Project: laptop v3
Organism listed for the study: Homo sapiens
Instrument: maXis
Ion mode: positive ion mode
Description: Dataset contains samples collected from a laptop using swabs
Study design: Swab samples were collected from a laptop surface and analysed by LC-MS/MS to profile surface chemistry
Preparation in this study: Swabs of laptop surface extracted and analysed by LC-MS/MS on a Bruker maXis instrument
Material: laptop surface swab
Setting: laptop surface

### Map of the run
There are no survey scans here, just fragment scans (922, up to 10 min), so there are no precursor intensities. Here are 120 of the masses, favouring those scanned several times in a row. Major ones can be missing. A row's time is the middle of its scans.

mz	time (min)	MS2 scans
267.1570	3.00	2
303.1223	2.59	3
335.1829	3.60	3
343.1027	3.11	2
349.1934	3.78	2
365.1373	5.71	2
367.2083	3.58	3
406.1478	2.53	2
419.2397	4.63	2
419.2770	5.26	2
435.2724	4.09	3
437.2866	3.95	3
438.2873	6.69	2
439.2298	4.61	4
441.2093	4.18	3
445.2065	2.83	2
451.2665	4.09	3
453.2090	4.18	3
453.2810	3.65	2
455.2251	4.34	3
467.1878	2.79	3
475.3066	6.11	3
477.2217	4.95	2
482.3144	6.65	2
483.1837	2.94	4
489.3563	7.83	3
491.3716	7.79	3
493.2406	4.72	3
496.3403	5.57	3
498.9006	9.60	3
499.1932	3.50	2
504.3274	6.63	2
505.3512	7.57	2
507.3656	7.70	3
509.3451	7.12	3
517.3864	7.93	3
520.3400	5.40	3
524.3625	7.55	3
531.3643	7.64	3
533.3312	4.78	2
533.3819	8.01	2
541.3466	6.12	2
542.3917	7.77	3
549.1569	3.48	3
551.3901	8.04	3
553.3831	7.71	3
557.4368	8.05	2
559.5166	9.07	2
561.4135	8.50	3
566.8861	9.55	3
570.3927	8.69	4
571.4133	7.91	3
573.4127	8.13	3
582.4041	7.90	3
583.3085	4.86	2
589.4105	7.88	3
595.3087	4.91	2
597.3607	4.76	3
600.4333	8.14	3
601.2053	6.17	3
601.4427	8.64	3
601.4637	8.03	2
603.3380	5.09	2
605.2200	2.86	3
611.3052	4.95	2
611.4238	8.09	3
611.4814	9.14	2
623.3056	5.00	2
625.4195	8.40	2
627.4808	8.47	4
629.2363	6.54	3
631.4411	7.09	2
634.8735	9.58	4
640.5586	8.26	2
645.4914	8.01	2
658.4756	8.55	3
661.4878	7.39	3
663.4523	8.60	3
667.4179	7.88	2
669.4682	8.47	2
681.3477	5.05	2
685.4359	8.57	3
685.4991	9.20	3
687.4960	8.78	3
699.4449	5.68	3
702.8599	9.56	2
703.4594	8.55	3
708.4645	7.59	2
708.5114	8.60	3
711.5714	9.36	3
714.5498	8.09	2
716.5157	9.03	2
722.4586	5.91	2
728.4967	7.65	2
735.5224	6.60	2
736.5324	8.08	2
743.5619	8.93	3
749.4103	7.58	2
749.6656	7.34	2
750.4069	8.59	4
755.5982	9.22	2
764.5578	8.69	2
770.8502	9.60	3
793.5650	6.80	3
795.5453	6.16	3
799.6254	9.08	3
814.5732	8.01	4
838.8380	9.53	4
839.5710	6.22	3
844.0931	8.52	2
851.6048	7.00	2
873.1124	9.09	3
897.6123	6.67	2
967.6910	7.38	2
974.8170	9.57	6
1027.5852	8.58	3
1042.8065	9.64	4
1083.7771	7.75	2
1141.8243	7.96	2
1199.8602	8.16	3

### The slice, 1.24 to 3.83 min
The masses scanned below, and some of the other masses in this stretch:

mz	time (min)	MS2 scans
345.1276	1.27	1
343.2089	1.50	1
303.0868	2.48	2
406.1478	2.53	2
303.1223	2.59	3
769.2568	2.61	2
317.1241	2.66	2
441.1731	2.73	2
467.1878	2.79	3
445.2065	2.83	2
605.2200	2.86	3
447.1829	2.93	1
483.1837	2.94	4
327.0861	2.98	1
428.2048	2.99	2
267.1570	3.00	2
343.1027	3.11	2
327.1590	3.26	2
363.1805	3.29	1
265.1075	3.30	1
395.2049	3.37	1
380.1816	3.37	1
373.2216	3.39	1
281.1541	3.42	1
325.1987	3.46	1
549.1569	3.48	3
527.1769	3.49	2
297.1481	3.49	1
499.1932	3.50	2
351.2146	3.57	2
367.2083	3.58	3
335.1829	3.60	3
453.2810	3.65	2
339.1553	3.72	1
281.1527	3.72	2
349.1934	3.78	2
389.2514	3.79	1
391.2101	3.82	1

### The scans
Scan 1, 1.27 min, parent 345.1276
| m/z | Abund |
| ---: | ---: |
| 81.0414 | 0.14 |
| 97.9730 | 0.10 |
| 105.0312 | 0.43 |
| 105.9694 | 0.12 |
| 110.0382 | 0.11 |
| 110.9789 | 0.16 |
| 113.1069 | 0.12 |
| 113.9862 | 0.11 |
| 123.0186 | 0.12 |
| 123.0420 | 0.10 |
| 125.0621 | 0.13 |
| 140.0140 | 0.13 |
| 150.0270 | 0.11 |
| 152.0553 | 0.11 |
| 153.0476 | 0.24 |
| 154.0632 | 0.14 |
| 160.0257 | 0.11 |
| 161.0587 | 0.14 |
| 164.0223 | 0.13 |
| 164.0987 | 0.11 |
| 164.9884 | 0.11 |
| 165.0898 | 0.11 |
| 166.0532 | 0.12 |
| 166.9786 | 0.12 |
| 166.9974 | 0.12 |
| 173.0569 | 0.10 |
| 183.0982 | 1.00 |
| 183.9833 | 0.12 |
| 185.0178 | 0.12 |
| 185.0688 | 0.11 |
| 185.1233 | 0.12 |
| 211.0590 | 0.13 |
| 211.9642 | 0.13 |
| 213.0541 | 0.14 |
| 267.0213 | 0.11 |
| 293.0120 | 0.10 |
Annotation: Low-mass fragments fit 123.0186 C5H3N2O2+, 113.1069 C6H13N2+.

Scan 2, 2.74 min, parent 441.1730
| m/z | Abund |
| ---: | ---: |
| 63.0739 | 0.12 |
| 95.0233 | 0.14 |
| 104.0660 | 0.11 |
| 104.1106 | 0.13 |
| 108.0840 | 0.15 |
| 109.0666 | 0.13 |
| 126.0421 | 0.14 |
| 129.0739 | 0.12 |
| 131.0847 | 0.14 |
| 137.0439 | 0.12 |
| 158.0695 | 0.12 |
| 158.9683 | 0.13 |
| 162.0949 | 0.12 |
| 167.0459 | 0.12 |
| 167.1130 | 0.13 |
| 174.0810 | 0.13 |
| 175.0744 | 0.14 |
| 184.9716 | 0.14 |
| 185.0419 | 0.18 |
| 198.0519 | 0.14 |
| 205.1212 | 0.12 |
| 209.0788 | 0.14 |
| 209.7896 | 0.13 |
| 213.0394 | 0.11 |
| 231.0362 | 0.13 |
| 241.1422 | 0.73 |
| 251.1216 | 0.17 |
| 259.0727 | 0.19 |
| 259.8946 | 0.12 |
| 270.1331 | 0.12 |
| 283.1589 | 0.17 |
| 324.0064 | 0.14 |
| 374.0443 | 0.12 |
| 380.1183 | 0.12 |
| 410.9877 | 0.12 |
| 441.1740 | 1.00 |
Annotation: Low-mass fragments fit 131.0847 C10H11+, 95.0233 C4H3N2O+.

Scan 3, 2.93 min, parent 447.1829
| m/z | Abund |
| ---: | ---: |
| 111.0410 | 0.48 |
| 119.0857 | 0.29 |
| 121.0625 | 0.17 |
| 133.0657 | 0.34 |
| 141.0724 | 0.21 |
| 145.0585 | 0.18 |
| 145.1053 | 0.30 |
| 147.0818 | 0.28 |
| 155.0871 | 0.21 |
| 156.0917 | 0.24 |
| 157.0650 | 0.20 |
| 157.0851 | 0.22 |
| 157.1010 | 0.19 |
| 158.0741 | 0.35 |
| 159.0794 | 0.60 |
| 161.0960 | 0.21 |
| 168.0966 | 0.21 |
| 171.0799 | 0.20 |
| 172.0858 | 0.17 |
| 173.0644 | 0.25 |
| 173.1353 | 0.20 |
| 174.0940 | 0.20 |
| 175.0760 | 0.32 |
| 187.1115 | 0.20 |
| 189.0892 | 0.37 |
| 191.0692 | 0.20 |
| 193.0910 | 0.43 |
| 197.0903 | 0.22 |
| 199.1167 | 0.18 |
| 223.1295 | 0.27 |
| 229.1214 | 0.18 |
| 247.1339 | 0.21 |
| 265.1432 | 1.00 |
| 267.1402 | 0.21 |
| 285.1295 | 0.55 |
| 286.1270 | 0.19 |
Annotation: Losses from the precursor: C6H10O5 to 285.1295. Low-mass fragments fit 157.1010 C12H13+, 119.0857 C9H11+.

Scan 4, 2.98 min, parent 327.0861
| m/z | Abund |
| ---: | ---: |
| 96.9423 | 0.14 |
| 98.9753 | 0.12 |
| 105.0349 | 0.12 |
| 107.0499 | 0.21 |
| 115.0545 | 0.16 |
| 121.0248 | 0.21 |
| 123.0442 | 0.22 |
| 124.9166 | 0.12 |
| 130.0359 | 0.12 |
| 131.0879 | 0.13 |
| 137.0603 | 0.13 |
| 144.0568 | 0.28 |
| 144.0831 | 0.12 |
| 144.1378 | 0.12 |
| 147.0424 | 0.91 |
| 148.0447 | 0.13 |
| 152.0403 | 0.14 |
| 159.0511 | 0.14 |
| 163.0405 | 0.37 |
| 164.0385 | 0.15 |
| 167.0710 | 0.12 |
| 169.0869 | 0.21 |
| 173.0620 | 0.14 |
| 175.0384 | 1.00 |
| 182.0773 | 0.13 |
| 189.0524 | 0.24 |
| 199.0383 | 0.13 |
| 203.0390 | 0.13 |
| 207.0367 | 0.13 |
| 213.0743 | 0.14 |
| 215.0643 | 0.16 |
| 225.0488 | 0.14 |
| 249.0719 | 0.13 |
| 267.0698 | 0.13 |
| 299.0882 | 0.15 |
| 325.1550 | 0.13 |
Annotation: Peaks explained: 175.0384 C10H7O3+, 123.0442 C7H7O2+, 107.0499 C7H7O+. Ion formula C18H15O6+; adduct and structure open. Much of the strong signal is not assigned to this ion.

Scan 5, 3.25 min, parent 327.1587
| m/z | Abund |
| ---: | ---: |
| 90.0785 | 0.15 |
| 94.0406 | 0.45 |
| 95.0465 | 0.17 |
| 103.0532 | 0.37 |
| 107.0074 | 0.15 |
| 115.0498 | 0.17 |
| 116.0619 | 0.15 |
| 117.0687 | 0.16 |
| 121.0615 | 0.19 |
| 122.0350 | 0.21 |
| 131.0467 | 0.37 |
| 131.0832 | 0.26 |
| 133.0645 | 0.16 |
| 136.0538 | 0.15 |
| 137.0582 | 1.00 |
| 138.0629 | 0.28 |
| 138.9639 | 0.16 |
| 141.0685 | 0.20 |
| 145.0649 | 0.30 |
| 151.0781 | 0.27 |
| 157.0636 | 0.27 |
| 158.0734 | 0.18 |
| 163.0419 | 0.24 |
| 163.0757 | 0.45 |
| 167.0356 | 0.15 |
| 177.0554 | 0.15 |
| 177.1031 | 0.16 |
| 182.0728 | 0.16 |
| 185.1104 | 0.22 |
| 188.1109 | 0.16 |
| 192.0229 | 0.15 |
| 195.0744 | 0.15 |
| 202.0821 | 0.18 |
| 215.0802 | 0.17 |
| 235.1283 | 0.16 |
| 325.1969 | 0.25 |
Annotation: Peaks explained: 163.0757 C10H11O2+, 145.0649 C10H9O+, 133.0645 C9H9O+, 103.0532 C8H7+. Ion formula C20H23O4+; adduct and structure open. Much of the strong signal is not assigned to this ion.

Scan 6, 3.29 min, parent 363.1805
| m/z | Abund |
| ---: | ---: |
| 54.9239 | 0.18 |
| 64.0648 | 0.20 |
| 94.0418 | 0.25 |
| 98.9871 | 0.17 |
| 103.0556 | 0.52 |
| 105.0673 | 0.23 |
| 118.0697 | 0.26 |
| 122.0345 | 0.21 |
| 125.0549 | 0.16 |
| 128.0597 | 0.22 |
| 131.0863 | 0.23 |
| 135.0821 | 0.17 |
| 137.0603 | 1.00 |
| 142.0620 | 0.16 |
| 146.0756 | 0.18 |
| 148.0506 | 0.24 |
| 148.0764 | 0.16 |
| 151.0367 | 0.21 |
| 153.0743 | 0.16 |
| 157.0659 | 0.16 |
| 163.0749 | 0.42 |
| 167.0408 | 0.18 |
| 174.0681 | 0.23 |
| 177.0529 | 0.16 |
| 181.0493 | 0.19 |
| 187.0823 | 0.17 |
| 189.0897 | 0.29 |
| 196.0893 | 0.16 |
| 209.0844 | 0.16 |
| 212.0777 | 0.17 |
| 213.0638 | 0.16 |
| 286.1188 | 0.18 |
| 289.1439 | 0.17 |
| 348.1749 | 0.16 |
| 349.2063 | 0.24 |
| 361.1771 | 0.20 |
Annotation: Fragments: 189.0897 C12H13O2+, 163.0749 C10H11O2+, 137.0603 C8H9O2+, 131.0863 C10H11+. C20H27O6+; most likely C20H26O6 as [M+H]+. No structure assigned.

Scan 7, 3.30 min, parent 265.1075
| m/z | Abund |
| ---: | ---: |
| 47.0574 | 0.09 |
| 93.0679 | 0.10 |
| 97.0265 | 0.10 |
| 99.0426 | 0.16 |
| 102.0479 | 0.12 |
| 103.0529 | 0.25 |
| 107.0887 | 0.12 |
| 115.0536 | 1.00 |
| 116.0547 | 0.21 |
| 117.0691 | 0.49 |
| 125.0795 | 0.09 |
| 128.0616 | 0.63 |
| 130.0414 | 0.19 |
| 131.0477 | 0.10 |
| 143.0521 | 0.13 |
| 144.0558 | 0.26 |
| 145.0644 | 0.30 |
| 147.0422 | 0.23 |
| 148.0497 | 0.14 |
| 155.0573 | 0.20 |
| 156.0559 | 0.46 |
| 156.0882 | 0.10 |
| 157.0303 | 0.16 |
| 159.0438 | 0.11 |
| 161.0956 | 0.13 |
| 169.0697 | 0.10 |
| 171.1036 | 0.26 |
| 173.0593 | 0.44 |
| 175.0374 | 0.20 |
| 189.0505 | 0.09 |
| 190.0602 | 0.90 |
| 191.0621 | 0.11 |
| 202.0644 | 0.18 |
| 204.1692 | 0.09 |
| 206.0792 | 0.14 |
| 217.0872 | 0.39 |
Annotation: Peaks explained: 173.0593 C11H9O2+, 117.0691 C9H9+, 115.0536 C9H7+. C14H17O5+; most likely C14H16O5 as [M+H]+. No structure assigned.
Chance of each structure for C14H16O5 [M+H]+: COC(=O)C=CC=Cc1cc(OC)c(O)c(OC)c1 (0.10); something else (0.90)

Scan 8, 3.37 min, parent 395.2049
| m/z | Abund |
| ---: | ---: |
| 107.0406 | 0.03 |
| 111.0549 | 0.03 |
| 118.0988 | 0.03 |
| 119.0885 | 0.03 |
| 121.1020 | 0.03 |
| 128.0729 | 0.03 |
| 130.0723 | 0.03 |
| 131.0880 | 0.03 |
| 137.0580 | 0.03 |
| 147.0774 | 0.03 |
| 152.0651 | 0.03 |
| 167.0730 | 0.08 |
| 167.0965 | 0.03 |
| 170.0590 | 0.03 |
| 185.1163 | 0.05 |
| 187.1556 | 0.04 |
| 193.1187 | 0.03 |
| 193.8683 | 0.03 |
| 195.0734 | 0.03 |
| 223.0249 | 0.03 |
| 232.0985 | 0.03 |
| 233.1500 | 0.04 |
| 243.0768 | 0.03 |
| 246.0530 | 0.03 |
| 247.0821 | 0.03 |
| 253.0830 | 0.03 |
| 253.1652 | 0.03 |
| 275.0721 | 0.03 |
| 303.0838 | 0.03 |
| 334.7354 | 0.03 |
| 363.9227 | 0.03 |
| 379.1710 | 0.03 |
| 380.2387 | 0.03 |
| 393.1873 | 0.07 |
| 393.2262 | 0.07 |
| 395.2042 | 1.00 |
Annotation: Best ion formula, uncertain: C19H32NaO7+. Another ion of the same compound would help confirm this.

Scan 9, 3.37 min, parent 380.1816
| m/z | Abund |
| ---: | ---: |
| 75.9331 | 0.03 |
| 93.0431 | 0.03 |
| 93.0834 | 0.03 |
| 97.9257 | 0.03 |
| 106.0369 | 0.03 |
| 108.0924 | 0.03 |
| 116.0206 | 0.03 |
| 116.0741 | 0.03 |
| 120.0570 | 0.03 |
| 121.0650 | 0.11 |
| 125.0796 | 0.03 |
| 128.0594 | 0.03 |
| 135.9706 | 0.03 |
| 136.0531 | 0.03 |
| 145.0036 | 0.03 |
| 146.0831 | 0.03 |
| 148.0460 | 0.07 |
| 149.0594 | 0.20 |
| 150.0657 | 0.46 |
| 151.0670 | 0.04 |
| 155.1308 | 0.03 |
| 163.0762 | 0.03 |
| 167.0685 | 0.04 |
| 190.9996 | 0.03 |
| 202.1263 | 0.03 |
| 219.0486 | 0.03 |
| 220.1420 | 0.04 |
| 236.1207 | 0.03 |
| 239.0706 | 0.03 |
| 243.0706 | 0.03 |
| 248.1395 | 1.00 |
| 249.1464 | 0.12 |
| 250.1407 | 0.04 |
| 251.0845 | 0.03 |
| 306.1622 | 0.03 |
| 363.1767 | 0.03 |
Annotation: Fragment formulas: 250.1407 C9H20N3O5+, 248.1395 C13H18N3O2+, 150.0657 C7H8N3O+, 149.0594 C9H9O2+, 121.0650 C8H9O+. Likely CCCCCC(=O)Cc1cnc2ccn(C3OC(CO)C(O)C3O)c(=O)n12 (C18H25N3O6, [M+H]+). Class: Pyrimidine nucleosides.
Chance of each structure for C18H25N3O6 [M+H]+: CCCCCC(=O)Cc1cnc2ccn(C3OC(CO)C(O)C3O)c(=O)n12 (0.72); something else (0.28)

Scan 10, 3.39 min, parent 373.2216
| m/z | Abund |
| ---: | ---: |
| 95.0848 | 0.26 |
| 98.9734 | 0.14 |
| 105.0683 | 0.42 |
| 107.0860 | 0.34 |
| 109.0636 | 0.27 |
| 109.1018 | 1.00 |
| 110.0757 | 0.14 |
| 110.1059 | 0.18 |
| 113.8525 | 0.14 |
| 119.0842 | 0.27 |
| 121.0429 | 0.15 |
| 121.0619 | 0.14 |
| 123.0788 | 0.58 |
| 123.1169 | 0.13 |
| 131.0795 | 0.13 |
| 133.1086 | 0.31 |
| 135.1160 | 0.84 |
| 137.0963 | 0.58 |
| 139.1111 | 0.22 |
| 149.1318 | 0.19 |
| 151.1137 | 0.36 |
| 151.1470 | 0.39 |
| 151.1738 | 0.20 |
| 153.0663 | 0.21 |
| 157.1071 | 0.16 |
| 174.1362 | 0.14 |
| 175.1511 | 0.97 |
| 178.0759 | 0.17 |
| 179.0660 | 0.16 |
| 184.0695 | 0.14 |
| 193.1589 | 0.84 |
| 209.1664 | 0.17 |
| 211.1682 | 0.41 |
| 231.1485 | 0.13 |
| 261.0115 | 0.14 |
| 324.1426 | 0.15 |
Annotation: Peaks explained: 135.1160 C10H15+, 109.1018 C8H13+. C19H33O7+; most likely C19H32O7 as [M+H]+. No structure assigned.

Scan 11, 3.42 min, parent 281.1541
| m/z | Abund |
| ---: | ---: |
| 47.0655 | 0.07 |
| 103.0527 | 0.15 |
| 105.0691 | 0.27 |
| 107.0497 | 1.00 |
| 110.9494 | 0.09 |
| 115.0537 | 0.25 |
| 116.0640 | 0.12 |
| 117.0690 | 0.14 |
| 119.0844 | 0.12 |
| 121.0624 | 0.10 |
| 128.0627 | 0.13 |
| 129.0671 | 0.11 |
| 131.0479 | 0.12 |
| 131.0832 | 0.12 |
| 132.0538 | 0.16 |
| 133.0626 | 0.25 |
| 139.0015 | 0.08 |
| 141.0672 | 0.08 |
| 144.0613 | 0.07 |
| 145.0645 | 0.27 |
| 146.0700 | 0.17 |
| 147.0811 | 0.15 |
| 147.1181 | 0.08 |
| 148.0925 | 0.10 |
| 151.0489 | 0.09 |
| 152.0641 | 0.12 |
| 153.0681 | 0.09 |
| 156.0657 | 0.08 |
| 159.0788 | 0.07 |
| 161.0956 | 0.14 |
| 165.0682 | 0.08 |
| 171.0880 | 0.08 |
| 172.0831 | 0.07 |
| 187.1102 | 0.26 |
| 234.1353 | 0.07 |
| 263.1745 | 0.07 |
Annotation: Fragment formulas: 161.0956 C11H13O+, 147.0811 C10H11O+, 145.0645 C10H9O+, 115.0537 C9H7+, 107.0497 C7H7O+, 105.0691 C8H9+. Ion formula C19H21O2+; adduct and structure open.

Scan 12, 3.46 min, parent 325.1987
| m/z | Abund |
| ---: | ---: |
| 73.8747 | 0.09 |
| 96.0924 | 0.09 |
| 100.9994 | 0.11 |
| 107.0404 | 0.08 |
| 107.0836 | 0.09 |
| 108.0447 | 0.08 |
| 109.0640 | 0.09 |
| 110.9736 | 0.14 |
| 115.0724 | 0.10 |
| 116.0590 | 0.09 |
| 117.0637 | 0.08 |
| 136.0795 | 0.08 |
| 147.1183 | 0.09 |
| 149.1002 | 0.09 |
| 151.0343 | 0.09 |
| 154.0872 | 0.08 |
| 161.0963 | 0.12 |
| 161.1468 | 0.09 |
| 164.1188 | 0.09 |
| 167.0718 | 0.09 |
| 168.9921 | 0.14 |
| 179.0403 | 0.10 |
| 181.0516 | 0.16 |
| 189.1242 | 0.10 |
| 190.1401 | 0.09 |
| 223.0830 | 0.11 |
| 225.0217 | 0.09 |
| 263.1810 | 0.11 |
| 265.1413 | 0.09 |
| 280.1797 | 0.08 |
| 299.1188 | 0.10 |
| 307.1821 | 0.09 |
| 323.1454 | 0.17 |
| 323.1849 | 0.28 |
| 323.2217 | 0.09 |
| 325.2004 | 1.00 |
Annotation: Assigned product ions: 265.1413 C13H22NaO4+, 189.1242 C11H18NaO+, 161.0963 C11H13O+, 109.0640 C7H9O+. Best ion formula, uncertain: C16H30NaO5+.

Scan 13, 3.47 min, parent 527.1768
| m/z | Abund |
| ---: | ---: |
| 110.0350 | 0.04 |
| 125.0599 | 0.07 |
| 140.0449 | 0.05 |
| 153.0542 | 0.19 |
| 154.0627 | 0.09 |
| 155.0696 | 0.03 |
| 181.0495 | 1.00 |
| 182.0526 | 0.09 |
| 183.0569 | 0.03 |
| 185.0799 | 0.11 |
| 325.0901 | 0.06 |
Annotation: Assigned ions: 185.0799 C9H13O4+, 181.0495 C9H9O4+, 153.0542 C8H9O3+, 125.0599 C7H9O2+. [M+H]+ of C24H30O13; a weak lead is COc1cc(C(=O)OCC2OC(Oc3cc(OC)c(OC)c(OC)c3)C(O)C(O)C2O)cc(OC)c1O or something close to it. Class: Tannins.
Chance of each structure for C24H30O13 [M+H]+: COc1cc(C(=O)OCC2OC(Oc3cc(OC)c(OC)c(OC)c3)C(O)C(O)C2O)cc(OC)c1O (0.12); COc1cc(OC)c(OC2OC(COC(=O)c3cc(OC)c(O)c(OC)c3)C(O)C(O)C2O)c(OC)c1 (in silico) (0.04); something else (0.84)

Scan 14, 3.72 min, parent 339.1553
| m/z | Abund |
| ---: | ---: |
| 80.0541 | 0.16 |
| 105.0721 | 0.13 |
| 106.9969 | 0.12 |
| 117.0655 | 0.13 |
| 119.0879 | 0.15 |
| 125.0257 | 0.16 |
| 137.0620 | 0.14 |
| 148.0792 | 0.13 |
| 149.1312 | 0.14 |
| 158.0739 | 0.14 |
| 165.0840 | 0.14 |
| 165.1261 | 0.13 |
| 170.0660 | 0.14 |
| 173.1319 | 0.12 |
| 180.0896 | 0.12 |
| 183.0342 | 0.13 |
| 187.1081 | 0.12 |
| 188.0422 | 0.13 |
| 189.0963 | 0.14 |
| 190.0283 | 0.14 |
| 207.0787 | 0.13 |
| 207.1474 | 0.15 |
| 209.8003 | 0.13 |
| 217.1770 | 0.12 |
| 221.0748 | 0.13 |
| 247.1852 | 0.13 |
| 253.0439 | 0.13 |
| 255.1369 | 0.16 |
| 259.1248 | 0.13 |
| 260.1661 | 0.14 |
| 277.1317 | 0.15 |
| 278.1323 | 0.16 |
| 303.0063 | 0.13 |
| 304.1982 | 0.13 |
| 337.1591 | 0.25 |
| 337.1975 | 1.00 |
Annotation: Best ion formula, uncertain: C19H24NaO4+. Another ion of the same compound would help confirm this. Much of the strong signal is not assigned to this ion.

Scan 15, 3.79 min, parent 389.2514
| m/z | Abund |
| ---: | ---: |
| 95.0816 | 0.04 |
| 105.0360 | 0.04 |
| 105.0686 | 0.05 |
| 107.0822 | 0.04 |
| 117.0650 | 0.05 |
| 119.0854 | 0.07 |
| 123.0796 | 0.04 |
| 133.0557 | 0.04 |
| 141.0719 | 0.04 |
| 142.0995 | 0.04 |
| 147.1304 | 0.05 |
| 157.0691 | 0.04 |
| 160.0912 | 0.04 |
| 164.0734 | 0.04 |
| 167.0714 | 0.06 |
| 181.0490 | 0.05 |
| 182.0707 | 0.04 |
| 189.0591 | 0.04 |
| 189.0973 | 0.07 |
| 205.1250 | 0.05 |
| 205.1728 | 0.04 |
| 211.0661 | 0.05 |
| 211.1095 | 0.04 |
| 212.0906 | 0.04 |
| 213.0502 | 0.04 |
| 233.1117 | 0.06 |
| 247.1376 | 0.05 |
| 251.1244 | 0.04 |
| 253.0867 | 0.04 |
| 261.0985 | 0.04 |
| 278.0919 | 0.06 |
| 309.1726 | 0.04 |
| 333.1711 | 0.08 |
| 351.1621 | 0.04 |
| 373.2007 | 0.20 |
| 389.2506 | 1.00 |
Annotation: Low-mass fragments fit 119.0854 C9H11+, 117.0650 C4H9N2O2+.

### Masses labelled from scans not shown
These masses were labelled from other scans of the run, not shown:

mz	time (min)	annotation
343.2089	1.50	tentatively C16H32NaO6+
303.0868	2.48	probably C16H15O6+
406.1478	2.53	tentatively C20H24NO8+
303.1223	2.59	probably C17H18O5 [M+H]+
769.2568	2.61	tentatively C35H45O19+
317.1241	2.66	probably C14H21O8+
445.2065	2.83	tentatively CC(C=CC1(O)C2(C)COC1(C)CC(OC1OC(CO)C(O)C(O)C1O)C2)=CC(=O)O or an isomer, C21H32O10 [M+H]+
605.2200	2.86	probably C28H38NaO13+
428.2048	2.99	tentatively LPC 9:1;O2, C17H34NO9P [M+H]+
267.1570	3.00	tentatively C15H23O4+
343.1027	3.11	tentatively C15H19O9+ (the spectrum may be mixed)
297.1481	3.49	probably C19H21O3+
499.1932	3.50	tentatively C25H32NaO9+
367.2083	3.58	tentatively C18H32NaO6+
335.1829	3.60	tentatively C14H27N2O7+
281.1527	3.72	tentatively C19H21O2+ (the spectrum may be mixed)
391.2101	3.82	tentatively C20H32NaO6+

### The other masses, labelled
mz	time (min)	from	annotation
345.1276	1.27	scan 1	no label
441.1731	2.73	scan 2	no label
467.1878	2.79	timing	probably [M+Na]+ of the molecule that gives 445.2065 (C21H32O10)
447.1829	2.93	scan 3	no label
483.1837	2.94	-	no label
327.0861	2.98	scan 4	probably C18H15O6+ (the spectrum may be mixed)
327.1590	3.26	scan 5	probably C20H23O4+ (the spectrum may be mixed)
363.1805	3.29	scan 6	probably C20H26O6 [M+H]+
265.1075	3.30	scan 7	probably C14H16O5 [M+H]+
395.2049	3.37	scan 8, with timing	probably [M+Na]+ of the molecule that gives 373.2216 (C19H32O7)
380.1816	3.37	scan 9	likely CCCCCC(=O)Cc1cnc2ccn(C3OC(CO)C(O)C3O)c(=O)n12, C18H25N3O6 [M+H]+
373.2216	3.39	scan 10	probably C19H32O7 [M+H]+
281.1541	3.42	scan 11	C19H21O2+
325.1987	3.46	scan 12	tentatively C16H30NaO5+
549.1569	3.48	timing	probably [M+Na]+ of the molecule that gives 527.1769 (C24H30O13)
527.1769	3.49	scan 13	tentatively COc1cc(C(=O)OCC2OC(Oc3cc(OC)c(OC)c(OC)c3)C(O)C(O)C2O)cc(OC)c1O or an isomer, C24H30O13 [M+H]+
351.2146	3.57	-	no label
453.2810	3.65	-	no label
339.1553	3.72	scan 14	tentatively C19H24NaO4+ (the spectrum may be mixed)
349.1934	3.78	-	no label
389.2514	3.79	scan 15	no label

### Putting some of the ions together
- At 2.83 min, 2 masses probably come from one molecule, tentatively CC(C=CC1(O)C2(C)COC1(C)CC(OC1OC(CO)C(O)C(O)C1O)C2)=CC(=O)O or an isomer (C21H32O10): 445.2065 [M+H]+ and 467.1878 [M+Na]+.
- At 3.39 min, 2 masses probably come from one molecule, C19H32O7: 373.2216 [M+H]+ and 395.2049 [M+Na]+.
- At 3.49 min, 2 masses probably come from one molecule, tentatively COc1cc(C(=O)OCC2OC(Oc3cc(OC)c(OC)c(OC)c3)C(O)C(O)C2O)cc(OC)c1O or an isomer (C24H30O13): 527.1769 [M+H]+ and 549.1569 [M+Na]+.